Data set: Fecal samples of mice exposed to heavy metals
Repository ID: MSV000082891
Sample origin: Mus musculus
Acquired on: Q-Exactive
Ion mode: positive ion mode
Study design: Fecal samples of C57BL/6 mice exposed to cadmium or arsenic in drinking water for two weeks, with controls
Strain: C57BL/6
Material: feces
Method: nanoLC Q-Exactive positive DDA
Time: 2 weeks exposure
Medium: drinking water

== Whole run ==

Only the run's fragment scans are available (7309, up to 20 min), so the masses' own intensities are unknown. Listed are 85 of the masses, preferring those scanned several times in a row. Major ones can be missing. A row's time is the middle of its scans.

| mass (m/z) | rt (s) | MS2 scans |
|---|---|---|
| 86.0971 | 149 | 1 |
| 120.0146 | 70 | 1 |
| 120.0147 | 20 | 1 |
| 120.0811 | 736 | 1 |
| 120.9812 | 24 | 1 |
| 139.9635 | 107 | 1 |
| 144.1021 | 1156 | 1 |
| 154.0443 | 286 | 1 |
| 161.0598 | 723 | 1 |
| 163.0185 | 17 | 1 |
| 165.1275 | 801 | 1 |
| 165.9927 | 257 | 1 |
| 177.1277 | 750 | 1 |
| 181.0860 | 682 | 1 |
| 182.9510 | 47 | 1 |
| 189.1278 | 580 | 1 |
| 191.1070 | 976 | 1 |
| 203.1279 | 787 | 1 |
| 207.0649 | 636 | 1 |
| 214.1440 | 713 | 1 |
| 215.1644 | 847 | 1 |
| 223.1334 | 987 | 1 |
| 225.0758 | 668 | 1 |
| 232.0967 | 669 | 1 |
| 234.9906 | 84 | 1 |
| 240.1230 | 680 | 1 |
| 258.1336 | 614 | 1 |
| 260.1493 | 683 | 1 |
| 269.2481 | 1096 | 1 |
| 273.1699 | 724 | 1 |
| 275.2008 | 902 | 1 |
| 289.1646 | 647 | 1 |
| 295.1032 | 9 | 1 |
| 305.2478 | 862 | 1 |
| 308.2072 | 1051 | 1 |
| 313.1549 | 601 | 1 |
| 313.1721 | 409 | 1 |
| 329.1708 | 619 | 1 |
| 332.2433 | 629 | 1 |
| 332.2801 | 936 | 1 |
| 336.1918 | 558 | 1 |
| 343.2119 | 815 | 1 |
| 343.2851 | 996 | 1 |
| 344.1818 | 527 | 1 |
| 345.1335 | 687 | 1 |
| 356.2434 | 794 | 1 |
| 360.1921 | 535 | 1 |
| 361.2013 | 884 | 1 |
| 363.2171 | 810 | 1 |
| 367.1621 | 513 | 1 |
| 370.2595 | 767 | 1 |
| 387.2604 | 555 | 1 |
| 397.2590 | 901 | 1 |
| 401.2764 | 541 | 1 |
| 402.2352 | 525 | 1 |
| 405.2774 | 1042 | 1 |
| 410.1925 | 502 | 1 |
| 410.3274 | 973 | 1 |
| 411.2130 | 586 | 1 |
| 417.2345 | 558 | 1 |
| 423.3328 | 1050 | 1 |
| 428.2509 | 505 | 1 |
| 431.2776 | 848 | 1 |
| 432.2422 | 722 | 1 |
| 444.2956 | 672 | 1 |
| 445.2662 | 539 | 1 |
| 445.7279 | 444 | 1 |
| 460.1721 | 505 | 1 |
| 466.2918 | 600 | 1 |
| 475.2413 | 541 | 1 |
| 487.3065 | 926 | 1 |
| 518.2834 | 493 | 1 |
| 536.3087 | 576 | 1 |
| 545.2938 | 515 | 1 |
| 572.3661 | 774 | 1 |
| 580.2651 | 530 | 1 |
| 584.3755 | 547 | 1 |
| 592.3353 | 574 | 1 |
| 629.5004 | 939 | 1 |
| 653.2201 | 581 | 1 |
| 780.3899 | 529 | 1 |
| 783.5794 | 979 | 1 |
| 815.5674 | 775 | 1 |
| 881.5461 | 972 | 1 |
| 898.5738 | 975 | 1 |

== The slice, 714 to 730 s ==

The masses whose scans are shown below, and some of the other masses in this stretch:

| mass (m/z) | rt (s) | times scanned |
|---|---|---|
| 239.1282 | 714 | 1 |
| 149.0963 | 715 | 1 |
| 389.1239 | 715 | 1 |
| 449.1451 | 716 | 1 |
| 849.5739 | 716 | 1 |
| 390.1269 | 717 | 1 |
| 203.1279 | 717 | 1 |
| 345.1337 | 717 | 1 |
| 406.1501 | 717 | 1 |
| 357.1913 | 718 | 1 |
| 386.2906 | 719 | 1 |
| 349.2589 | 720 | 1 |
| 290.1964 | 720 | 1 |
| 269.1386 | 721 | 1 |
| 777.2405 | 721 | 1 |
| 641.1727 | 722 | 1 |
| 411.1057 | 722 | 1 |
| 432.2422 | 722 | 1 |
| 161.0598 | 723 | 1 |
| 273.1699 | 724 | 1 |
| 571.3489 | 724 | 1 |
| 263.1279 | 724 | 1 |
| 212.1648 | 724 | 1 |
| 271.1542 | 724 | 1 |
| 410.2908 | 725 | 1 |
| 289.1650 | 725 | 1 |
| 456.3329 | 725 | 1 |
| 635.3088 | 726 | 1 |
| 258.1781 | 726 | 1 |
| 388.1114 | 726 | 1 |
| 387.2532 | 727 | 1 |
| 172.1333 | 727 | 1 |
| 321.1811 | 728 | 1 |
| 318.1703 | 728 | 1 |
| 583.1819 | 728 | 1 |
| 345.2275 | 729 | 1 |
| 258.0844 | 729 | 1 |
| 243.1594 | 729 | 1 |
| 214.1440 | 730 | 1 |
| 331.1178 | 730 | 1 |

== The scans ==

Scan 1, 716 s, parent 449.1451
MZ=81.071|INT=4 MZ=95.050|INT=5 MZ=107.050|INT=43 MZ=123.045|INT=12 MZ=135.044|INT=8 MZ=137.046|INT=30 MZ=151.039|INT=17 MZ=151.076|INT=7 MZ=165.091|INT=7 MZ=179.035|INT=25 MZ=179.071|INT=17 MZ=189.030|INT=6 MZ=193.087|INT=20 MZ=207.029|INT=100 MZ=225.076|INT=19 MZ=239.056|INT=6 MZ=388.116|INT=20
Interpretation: Ion C22H25O10+, likely [M+H]+ of C22H24O10; structure open. Confidence 0.88.
Assigned peaks:
  388.116 = C20H20O8+•
  239.056 = C11H11O6+
  225.076 = C11H13O5+
  207.029 = C10H7O5+
  193.087 = C11H13O3+
  179.071 = C10H11O3+
  179.035 = C9H7O4+
  165.091 = C10H13O2+
  151.076 = C9H11O2+
  151.039 = C8H7O3+
  135.044 = C8H7O2+
  123.045 = C7H7O2+
  107.050 = C7H7O+
  95.050 = C6H7O+
  81.071 = C6H9+

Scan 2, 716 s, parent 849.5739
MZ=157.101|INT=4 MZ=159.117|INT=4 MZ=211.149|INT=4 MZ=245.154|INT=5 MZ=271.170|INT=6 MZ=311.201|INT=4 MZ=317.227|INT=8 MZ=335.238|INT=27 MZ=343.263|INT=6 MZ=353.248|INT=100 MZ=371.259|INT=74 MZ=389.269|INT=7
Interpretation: The ion is C48H81O12+. Confidence 1.00. Class: Steroids and steroid derivatives.
Assigned peaks:
  389.269 = C24H37O4+
  371.259 = C24H35O3+
  353.248 = C24H33O2+
  343.263 = C23H35O2+
  335.238 = C24H31O+
  317.227 = C24H29+
  311.201 = C21H27O2+
  271.170 = C18H23O2+
  245.154 = C16H21O2+
  211.149 = C16H19+
  159.117 = C12H15+
  157.101 = C12H13+

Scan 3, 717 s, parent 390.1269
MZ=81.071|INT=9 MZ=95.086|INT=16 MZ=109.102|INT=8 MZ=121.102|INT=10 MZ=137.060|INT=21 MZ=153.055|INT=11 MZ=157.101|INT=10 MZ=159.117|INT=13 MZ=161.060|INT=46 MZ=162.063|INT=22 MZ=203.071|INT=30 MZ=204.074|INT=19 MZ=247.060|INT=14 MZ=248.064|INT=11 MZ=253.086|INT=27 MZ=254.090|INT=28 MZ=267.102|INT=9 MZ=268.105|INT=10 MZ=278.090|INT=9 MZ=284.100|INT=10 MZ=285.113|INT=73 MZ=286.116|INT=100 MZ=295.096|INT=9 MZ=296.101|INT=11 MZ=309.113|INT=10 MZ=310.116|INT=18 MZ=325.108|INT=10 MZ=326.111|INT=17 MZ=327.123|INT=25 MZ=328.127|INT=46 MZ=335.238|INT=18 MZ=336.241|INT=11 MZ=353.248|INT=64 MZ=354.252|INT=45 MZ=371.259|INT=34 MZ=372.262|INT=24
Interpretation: The ion is C20H21O8+. What was isolated is the M+1 isotope of that ion.

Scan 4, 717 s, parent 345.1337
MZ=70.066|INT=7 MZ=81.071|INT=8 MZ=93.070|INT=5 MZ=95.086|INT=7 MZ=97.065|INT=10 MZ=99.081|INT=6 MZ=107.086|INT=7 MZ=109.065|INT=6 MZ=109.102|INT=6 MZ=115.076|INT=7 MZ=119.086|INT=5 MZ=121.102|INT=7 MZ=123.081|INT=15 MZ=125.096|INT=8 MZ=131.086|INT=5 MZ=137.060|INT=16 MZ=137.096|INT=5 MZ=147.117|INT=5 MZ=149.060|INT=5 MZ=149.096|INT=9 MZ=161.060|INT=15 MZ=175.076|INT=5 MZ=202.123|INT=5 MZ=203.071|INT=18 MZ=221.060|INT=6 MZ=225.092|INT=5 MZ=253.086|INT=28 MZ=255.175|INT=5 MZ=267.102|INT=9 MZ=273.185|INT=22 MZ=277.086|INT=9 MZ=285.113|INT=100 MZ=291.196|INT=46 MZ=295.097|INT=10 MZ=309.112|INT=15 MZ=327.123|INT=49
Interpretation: Ion C19H21O6+, likely [M+H]+ of C19H20O6; structure open. Confidence 0.72.
Assigned peaks:
  327.123 = C19H19O5+ (loss of H2O)
  309.112 = C19H17O4+ (loss of 2 H2O)
  295.097 = C18H15O4+
  285.113 = C17H17O4+ (loss of C2H4O2)
  277.086 = C18H13O3+
  267.102 = C17H15O3+ (loss of C2H6O3)
  253.086 = C16H13O3+ (loss of C3H8O3)
  225.092 = C15H13O2+
  203.071 = C12H11O3+
  175.076 = C11H11O2+
  161.060 = C10H9O2+
  149.096 = C10H13O+
  149.060 = C9H9O2+
  147.117 = C11H15+
  137.096 = C9H13O+
  137.060 = C8H9O2+
  131.086 = C10H11+
  125.096 = C8H13O+
  123.081 = C8H11O+
  121.102 = C9H13+
  119.086 = C9H11+
  115.076 = C6H11O2+
  109.102 = C8H13+
  109.065 = C7H9O+
  107.086 = C8H11+
  99.081 = C6H11O+
  97.065 = C6H9O+
  95.086 = C7H11+
  93.070 = C7H9+
  81.071 = C6H9+

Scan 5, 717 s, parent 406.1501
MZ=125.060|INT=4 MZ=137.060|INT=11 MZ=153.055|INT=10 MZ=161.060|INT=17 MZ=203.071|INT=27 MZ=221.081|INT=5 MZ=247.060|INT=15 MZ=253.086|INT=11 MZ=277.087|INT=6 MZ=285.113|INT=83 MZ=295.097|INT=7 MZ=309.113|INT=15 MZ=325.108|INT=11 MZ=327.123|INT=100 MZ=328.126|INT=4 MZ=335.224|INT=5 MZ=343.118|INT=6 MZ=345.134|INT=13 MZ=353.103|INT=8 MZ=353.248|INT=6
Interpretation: Ion C20H24NO8+, likely [M+NH4]+ of C20H20O8; structure open. Confidence 0.97.
Assigned peaks:
  353.103 = C20H17O6+ (loss of 2 H2O + NH3)
  345.134 = C19H21O6+ (loss of CH3NO2)
  343.118 = C19H19O6+ (loss of CH5NO2)
  327.123 = C19H19O5+ (loss of CH5NO3)
  325.108 = C19H17O5+
  309.113 = C19H17O4+
  295.097 = C18H15O4+
  285.113 = C17H17O4+
  277.087 = C18H13O3+
  253.086 = C16H13O3+
  247.060 = C13H11O5+
  221.081 = C12H13O4+
  203.071 = C12H11O3+
  161.060 = C10H9O2+
  153.055 = C8H9O3+
  137.060 = C8H9O2+
  125.060 = C7H9O2+
Possible structures for C20H20O8 [M+NH4]+ (probability):
  COc1cc(C2Oc3c(OC)cc(CCC(=O)O)cc3C2C(=O)O)ccc1O (in silico), p=12%
  COc1cc(C2OC(O)C3C(c4ccc(O)c(OC)c4)OC(=O)C23)ccc1O, p=4%
  COc1cc(C2c3cc(O)c(OC)cc3C(CC(=O)O)C2C(=O)O)ccc1O, p=4%
  other, p=80%

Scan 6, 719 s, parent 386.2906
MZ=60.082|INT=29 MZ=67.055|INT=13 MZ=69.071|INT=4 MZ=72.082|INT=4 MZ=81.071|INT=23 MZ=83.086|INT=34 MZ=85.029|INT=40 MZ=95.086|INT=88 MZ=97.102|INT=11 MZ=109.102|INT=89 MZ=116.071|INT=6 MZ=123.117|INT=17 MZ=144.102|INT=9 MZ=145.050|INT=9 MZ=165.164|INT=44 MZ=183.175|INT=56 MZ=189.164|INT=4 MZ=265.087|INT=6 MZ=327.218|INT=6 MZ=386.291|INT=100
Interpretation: Fragments are those of a acylcarnitine. Mass fits CAR 14:1;O, C21H39NO5, as [M+H]+.
Assigned peaks:
  386.291 = precursor
  327.218 = C18H31O5+ (loss of C3H9N)
  189.164 = C14H21+
  183.175 = C12H23O+
  165.164 = C12H21+
  145.050 = C6H9O4+
  144.102 = C7H14NO2+
  123.117 = C9H15+
  116.071 = C5H10NO2+
  109.102 = C8H13+
  97.102 = C7H13+
  95.086 = C7H11+
  85.029 = C4H5O2+
  83.086 = C6H11+
  81.071 = C6H9+
  72.082 = C4H10N+
  69.071 = C5H9+
  67.055 = C5H7+
  60.082 = C3H10N+

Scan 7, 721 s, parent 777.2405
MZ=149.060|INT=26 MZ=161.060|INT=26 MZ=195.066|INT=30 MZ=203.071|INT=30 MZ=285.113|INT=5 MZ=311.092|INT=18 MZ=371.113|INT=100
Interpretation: Best ion formula, uncertain: C40H41O16+. Confidence 0.76.
Assigned peaks:
  371.113 = C20H19O7+
  311.092 = C18H15O5+
  285.113 = C17H17O4+
  203.071 = C12H11O3+
  195.066 = C10H11O4+
  161.060 = C10H9O2+
  149.060 = C9H9O2+

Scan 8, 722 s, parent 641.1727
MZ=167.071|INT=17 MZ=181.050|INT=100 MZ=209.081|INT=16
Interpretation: Best ion formula, uncertain: C28H33O17+. Confidence 0.67.
Assigned peaks:
  209.081 = C11H13O4+
  181.050 = C9H9O4+
  167.071 = C9H11O3+

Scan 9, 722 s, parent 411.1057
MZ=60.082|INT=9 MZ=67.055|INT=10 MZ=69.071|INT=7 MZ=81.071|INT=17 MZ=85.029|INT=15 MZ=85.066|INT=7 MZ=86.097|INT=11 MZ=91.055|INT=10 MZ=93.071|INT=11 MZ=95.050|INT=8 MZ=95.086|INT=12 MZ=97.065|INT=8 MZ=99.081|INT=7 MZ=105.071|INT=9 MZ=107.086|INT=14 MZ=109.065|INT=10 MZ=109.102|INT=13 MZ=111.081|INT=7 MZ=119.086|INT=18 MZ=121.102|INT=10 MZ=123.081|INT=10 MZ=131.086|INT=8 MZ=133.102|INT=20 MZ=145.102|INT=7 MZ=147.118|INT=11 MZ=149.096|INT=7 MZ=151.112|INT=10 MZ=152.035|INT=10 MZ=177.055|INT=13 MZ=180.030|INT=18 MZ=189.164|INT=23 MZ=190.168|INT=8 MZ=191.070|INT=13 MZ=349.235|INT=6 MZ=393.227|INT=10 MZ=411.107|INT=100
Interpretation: Appears at about the same time as scan 5, and the two masses fit one molecule, C20H20O8, as [M+NH4]+ there and [M+Na]+ here. Going by this scan only: Fragments with one fitting formula: 147.118 C11H15+, 145.102 C11H13+, 133.102 C10H13+, 131.086 C10H11+, 123.081 C8H11O+, 121.102 C9H13+, 119.086 C9H11+, 111.081 C7H11O+, 109.102 C8H13+, 109.065 C7H9O+, 107.086 C8H11+, 105.071 C8H9+, 99.081 C6H11O+, 97.065 C6H9O+, 95.086 C7H11+, 95.050 C6H7O+, 93.071 C7H9+, 91.055 C7H7+, 86.097 C5H12N+, 85.066 C5H9O+, 85.029 C4H5O2+, 81.071 C6H9+, 69.071 C5H9+, 67.055 C5H7+, 60.082 C3H10N+. Formula candidates: C18H23N2O5S2+ 0.13. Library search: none.

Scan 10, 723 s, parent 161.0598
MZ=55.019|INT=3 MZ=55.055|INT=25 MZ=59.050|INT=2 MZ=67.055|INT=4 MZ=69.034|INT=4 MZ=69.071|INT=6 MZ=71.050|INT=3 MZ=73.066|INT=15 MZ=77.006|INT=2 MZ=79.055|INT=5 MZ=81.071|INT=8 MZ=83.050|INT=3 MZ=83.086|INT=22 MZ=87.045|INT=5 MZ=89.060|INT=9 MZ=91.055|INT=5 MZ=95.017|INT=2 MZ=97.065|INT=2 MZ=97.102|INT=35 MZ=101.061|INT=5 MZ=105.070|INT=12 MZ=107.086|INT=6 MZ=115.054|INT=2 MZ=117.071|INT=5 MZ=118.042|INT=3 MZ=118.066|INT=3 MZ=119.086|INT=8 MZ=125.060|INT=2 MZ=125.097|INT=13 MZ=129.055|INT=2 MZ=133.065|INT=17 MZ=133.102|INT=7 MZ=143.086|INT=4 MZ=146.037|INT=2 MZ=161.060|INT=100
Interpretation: Best ion formula, uncertain: C10H9O2+. May be an in-source fragment.

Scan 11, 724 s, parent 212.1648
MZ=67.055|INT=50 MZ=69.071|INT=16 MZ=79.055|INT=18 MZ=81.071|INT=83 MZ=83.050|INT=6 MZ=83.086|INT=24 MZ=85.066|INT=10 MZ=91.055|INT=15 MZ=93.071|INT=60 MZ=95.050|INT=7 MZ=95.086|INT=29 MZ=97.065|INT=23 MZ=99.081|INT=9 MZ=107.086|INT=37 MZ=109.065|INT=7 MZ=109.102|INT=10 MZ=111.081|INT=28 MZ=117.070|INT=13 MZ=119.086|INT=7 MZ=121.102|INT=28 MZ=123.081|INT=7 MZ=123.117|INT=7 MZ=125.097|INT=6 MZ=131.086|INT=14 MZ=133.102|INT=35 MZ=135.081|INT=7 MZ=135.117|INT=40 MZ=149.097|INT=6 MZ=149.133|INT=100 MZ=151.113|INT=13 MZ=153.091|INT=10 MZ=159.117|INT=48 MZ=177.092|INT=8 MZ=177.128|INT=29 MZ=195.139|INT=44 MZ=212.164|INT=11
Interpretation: The ion is C12H22NO2+. Confidence 1.00.
Assigned peaks:
  212.164 = precursor
  195.139 = C12H19O2+ (loss of NH3)
  177.128 = C12H17O+ (loss of H2O + NH3)
  159.117 = C12H15+ (loss of 2 H2O + NH3)
  153.091 = C9H13O2+ (loss of C3H9N)
  151.113 = C10H15O+ (loss of C2H7NO)
  149.133 = C11H17+ (loss of CH5NO2)
  149.097 = C10H13O+
  135.117 = C10H15+ (loss of C2H7NO2)
  135.081 = C9H11O+
  133.102 = C10H13+
  131.086 = C10H11+
  125.097 = C8H13O+ (loss of C4H9NO)
  123.117 = C9H15+ (loss of C3H7NO2)
  123.081 = C8H11O+ (loss of C4H11NO)
  121.102 = C9H13+ (loss of C3H9NO2)
  119.086 = C9H11+
  117.070 = C9H9+
  111.081 = C7H11O+
  109.102 = C8H13+
  109.065 = C7H9O+
  107.086 = C8H11+
  99.081 = C6H11O+
  97.065 = C6H9O+
  95.086 = C7H11+
  95.050 = C6H7O+
  93.071 = C7H9+
  91.055 = C7H7+
  85.066 = C5H9O+
  83.086 = C6H11+
  83.050 = C5H7O+
  81.071 = C6H9+
  79.055 = C6H7+
  69.071 = C5H9+
  67.055 = C5H7+

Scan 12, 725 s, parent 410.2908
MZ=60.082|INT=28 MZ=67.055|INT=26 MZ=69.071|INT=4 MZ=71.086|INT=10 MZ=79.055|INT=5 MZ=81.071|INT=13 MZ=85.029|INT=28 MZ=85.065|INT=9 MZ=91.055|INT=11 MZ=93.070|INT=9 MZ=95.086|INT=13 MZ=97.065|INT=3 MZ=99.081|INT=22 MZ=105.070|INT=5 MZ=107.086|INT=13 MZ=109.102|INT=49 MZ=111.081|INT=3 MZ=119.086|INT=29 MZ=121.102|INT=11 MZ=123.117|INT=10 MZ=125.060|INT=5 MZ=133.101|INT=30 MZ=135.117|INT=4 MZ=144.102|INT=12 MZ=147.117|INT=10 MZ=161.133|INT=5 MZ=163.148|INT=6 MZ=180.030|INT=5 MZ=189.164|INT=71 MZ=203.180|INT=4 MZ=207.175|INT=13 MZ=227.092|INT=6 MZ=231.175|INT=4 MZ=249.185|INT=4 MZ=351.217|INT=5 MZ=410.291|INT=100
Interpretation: The ion is C23H40NO5+. Confidence 0.98.
Assigned peaks:
  410.291 = precursor
  351.217 = C20H31O5+ (loss of C3H9N)
  249.185 = C16H25O2+
  231.175 = C16H23O+
  227.092 = C11H15O5+
  207.175 = C14H23O+
  203.180 = C15H23+
  189.164 = C14H21+
  180.030 = C8H6NO4+
  163.148 = C12H19+
  161.133 = C12H17+
  147.117 = C11H15+
  144.102 = C7H14NO2+
  135.117 = C10H15+
  133.101 = C10H13+
  125.060 = C7H9O2+
  123.117 = C9H15+
  121.102 = C9H13+
  119.086 = C9H11+
  111.081 = C7H11O+
  109.102 = C8H13+
  107.086 = C8H11+
  105.070 = C8H9+
  99.081 = C6H11O+
  97.065 = C6H9O+
  95.086 = C7H11+
  93.070 = C7H9+
  91.055 = C7H7+
  85.065 = C5H9O+
  85.029 = C4H5O2+
  81.071 = C6H9+
  79.055 = C6H7+
  71.086 = C5H11+
  69.071 = C5H9+
  67.055 = C5H7+
  60.082 = C3H10N+

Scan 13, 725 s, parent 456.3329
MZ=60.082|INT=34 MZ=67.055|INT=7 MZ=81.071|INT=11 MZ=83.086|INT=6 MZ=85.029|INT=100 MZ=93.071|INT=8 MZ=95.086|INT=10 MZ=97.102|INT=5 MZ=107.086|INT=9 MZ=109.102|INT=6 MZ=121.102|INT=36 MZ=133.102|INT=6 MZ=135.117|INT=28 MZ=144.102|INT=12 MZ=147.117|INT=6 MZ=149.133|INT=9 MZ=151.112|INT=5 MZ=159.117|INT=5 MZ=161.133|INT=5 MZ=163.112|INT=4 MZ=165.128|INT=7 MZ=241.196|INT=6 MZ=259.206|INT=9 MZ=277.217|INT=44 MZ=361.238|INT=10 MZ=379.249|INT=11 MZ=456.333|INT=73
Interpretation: Lipid: CAR 18:2;O2 (C25H45NO6, [M+H]+). The places of the oxygens and of any double bond are not determined.
Assigned peaks:
  456.333 = precursor
  379.249 = C22H35O5+
  361.238 = C22H33O4+
  277.217 = C18H29O2+
  241.196 = C18H25+
  165.128 = C11H17O+
  163.112 = C11H15O+
  161.133 = C12H17+
  159.117 = C12H15+
  151.112 = C10H15O+
  149.133 = C11H17+
  147.117 = C11H15+
  144.102 = C7H14NO2+
  135.117 = C10H15+
  133.102 = C10H13+
  121.102 = C9H13+
  109.102 = C8H13+
  107.086 = C8H11+
  97.102 = C7H13+
  95.086 = C7H11+
  93.071 = C7H9+
  85.029 = C4H5O2+
  83.086 = C6H11+
  81.071 = C6H9+
  67.055 = C5H7+
  60.082 = C3H10N+

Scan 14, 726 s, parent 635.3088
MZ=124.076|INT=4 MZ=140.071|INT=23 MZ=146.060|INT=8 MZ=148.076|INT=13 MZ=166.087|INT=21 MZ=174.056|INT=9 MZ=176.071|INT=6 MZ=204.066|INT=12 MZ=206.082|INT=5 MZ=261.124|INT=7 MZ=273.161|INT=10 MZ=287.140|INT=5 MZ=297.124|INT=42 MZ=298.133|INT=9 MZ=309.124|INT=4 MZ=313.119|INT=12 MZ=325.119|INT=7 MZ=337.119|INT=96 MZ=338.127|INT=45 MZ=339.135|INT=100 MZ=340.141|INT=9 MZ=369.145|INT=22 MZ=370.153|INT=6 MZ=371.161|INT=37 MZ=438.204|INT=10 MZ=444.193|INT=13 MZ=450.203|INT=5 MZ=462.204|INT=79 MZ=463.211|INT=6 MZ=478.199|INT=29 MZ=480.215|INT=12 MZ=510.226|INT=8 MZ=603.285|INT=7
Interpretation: Ion C34H43N4O8+, likely [M+H]+ of C34H42N4O8; structure open. Confidence 0.96. Class: Tetrapyrroles and derivatives.
Assigned peaks:
  603.285 = C33H39N4O7+ (loss of CH4O)
  510.226 = C27H32N3O7+
  480.215 = C26H30N3O6+
  478.199 = C26H28N3O6+
  462.204 = C26H28N3O5+
  450.203 = C25H28N3O5+
  444.193 = C26H26N3O4+
  438.204 = C24H28N3O5+
  371.161 = C20H23N2O5+
  370.153 = C17H24NO8+
  369.145 = C20H21N2O5+
  339.135 = C19H19N2O4+
  338.127 = C19H18N2O4+•
  337.119 = C19H17N2O4+
  325.119 = C18H17N2O4+
  313.119 = C17H17N2O4+
  309.124 = C18H17N2O3+
  297.124 = C17H17N2O3+
  287.140 = C16H19N2O3+
  273.161 = C16H21N2O2+
  261.124 = C14H17N2O3+
  206.082 = C11H12NO3+
  204.066 = C11H10NO3+
  176.071 = C10H10NO2+
  174.056 = C10H8NO2+
  166.087 = C9H12NO2+
  148.076 = C9H10NO+
  146.060 = C9H8NO+
  140.071 = C7H10NO2+
  124.076 = C7H10NO+
Possible structures for C34H42N4O8 [M+H]+ (probability):
  CCC1=C(C)C(Cc2[nH]c(C3c4[nH]c(CC5NC(=O)C(C)=C5CCO)c(C)c4C(=O)C3C(=O)OC)c(CCC(=O)O)c2C)NC1=O (in silico), p=21%
  other, p=79%

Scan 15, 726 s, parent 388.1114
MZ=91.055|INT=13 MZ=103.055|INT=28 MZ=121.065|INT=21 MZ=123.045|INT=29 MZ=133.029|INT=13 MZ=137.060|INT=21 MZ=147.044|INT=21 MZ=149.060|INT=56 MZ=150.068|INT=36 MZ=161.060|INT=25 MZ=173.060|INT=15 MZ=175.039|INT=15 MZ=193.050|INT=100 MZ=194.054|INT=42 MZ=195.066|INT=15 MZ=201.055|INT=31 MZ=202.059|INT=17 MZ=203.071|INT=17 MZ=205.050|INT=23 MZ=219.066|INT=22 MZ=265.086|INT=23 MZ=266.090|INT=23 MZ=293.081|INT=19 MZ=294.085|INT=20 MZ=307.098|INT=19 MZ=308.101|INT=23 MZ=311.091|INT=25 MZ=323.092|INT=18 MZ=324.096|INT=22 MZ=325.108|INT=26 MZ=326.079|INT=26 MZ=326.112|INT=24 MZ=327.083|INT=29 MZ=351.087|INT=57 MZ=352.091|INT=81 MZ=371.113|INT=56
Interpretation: Mass differences fit 2 H2O to 352.091, CH2O2 + H2O to 324.096. Fragments with one fitting formula: 123.045 C7H7O2+, 121.065 C8H9O+, 103.055 C8H7+, 91.055 C7H7+. No formula scored well. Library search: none.

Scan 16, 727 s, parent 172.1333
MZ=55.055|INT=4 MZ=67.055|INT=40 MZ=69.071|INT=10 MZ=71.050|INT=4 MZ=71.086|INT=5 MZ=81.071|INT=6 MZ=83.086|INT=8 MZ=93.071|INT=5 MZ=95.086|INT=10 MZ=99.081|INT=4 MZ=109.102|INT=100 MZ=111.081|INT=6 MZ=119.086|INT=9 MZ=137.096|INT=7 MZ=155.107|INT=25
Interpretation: The ion is C9H18NO2+. Confidence 1.00.
Assigned peaks:
  155.107 = C9H15O2+ (loss of NH3)
  137.096 = C9H13O+ (loss of H2O + NH3)
  119.086 = C9H11+ (loss of 2 H2O + NH3)
  111.081 = C7H11O+ (loss of C2H7NO)
  109.102 = C8H13+ (loss of CH5NO2)
  99.081 = C6H11O+ (loss of C3H7NO)
  95.086 = C7H11+ (loss of C2H7NO2)
  93.071 = C7H9+
  83.086 = C6H11+ (loss of C3H7NO2)
  81.071 = C6H9+ (loss of C3H9NO2)
  71.086 = C5H11+
  71.050 = C4H7O+
  69.071 = C5H9+
  67.055 = C5H7+
  55.055 = C4H7+

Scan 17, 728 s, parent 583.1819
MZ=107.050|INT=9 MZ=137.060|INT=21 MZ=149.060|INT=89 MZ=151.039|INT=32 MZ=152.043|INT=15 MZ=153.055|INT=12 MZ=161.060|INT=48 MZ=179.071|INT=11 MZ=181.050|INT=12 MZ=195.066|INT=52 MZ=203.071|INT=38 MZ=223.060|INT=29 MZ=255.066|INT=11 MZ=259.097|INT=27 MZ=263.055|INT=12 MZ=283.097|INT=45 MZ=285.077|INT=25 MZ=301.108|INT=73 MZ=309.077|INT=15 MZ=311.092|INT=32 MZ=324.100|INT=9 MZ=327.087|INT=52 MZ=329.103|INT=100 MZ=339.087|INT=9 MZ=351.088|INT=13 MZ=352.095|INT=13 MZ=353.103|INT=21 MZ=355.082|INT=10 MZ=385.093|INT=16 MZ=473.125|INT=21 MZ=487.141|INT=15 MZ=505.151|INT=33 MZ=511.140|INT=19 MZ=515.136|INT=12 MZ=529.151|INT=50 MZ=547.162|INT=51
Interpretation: Ion C30H31O12+, likely [M+H]+ of C30H30O12; structure open. Confidence 0.89.
Assigned peaks:
  547.162 = C30H27O10+ (loss of 2 H2O)
  529.151 = C30H25O9+ (loss of 3 H2O)
  515.136 = C29H23O9+
  511.140 = C30H23O8+
  505.151 = C28H25O9+ (loss of C2H6O3)
  487.141 = C28H23O8+
  473.125 = C27H21O8+
  385.093 = C20H17O8+
  355.082 = C19H15O7+
  353.103 = C20H17O6+
  352.095 = C20H16O6+•
  351.088 = C20H15O6+
  339.087 = C19H15O6+
  329.103 = C18H17O6+
  327.087 = C18H15O6+
  311.092 = C18H15O5+
  309.077 = C18H13O5+
  301.108 = C17H17O5+
  285.077 = C16H13O5+
  283.097 = C17H15O4+
  263.055 = C13H11O6+
  259.097 = C15H15O4+
  255.066 = C15H11O4+
  223.060 = C11H11O5+
  203.071 = C12H11O3+
  195.066 = C10H11O4+
  181.050 = C9H9O4+
  179.071 = C10H11O3+
  161.060 = C10H9O2+
  153.055 = C8H9O3+
  151.039 = C8H7O3+
  149.060 = C9H9O2+
  137.060 = C8H9O2+
  107.050 = C7H7O+

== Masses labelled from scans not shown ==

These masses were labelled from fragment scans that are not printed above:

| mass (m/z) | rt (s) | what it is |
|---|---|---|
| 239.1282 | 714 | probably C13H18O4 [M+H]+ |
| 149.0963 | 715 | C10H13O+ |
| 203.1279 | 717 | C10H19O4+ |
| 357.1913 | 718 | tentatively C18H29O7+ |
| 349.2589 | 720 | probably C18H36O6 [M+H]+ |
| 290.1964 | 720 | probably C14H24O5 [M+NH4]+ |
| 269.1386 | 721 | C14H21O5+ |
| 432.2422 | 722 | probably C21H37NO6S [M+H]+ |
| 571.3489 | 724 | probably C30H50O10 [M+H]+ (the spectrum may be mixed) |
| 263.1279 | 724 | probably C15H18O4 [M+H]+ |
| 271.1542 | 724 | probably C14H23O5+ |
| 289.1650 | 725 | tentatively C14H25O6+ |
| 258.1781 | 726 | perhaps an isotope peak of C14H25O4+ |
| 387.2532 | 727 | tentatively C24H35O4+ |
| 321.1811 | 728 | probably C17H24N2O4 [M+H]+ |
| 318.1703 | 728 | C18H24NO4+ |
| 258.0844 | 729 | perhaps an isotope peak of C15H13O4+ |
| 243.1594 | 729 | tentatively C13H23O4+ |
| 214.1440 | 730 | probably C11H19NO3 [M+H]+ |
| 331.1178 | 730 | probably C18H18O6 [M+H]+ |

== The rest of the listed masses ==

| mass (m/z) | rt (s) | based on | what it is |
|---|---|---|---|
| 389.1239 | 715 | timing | probably [M+H]+ of the molecule that gives 406.1501 (C20H20O8) |
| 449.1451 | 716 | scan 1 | probably C22H24O10 [M+H]+ |
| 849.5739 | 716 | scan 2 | C48H81O12+ |
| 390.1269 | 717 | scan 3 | perhaps an isotope peak of C20H21O8+ |
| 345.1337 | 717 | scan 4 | probably C19H20O6 [M+H]+ |
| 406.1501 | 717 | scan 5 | probably C20H20O8 [M+NH4]+ |
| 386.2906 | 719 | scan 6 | CAR 14:1;O, C21H39NO5 [M+H]+ |
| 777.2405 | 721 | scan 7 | tentatively C40H41O16+ |
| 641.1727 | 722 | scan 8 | tentatively C28H33O17+ |
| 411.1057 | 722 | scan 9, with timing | probably [M+Na]+ of the molecule that gives 406.1501 (C20H20O8) |
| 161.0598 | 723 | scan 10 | tentatively C10H9O2+ |
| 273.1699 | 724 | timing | probably [M+H]+ of the molecule that gives 290.1964 (C14H24O5) |
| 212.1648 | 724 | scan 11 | C12H22NO2+ |
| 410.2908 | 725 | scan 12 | C23H40NO5+ |
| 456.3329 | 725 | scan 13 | CAR 18:2;O2, C25H45NO6 [M+H]+ |
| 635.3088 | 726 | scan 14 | probably C34H42N4O8 [M+H]+ |
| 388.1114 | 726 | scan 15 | no label |
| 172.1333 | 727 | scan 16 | C9H18NO2+ |
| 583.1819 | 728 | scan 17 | probably C30H30O12 [M+H]+ |
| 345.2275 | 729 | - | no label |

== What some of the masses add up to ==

- At 717 s, 3 masses probably come from one molecule, C20H20O8: 406.1501 [M+NH4]+, 389.1239 [M+H]+ and 411.1057 [M+Na]+.
- At 720 s, 2 masses probably come from one molecule, C14H24O5: 290.1964 [M+NH4]+ and 273.1699 [M+H]+.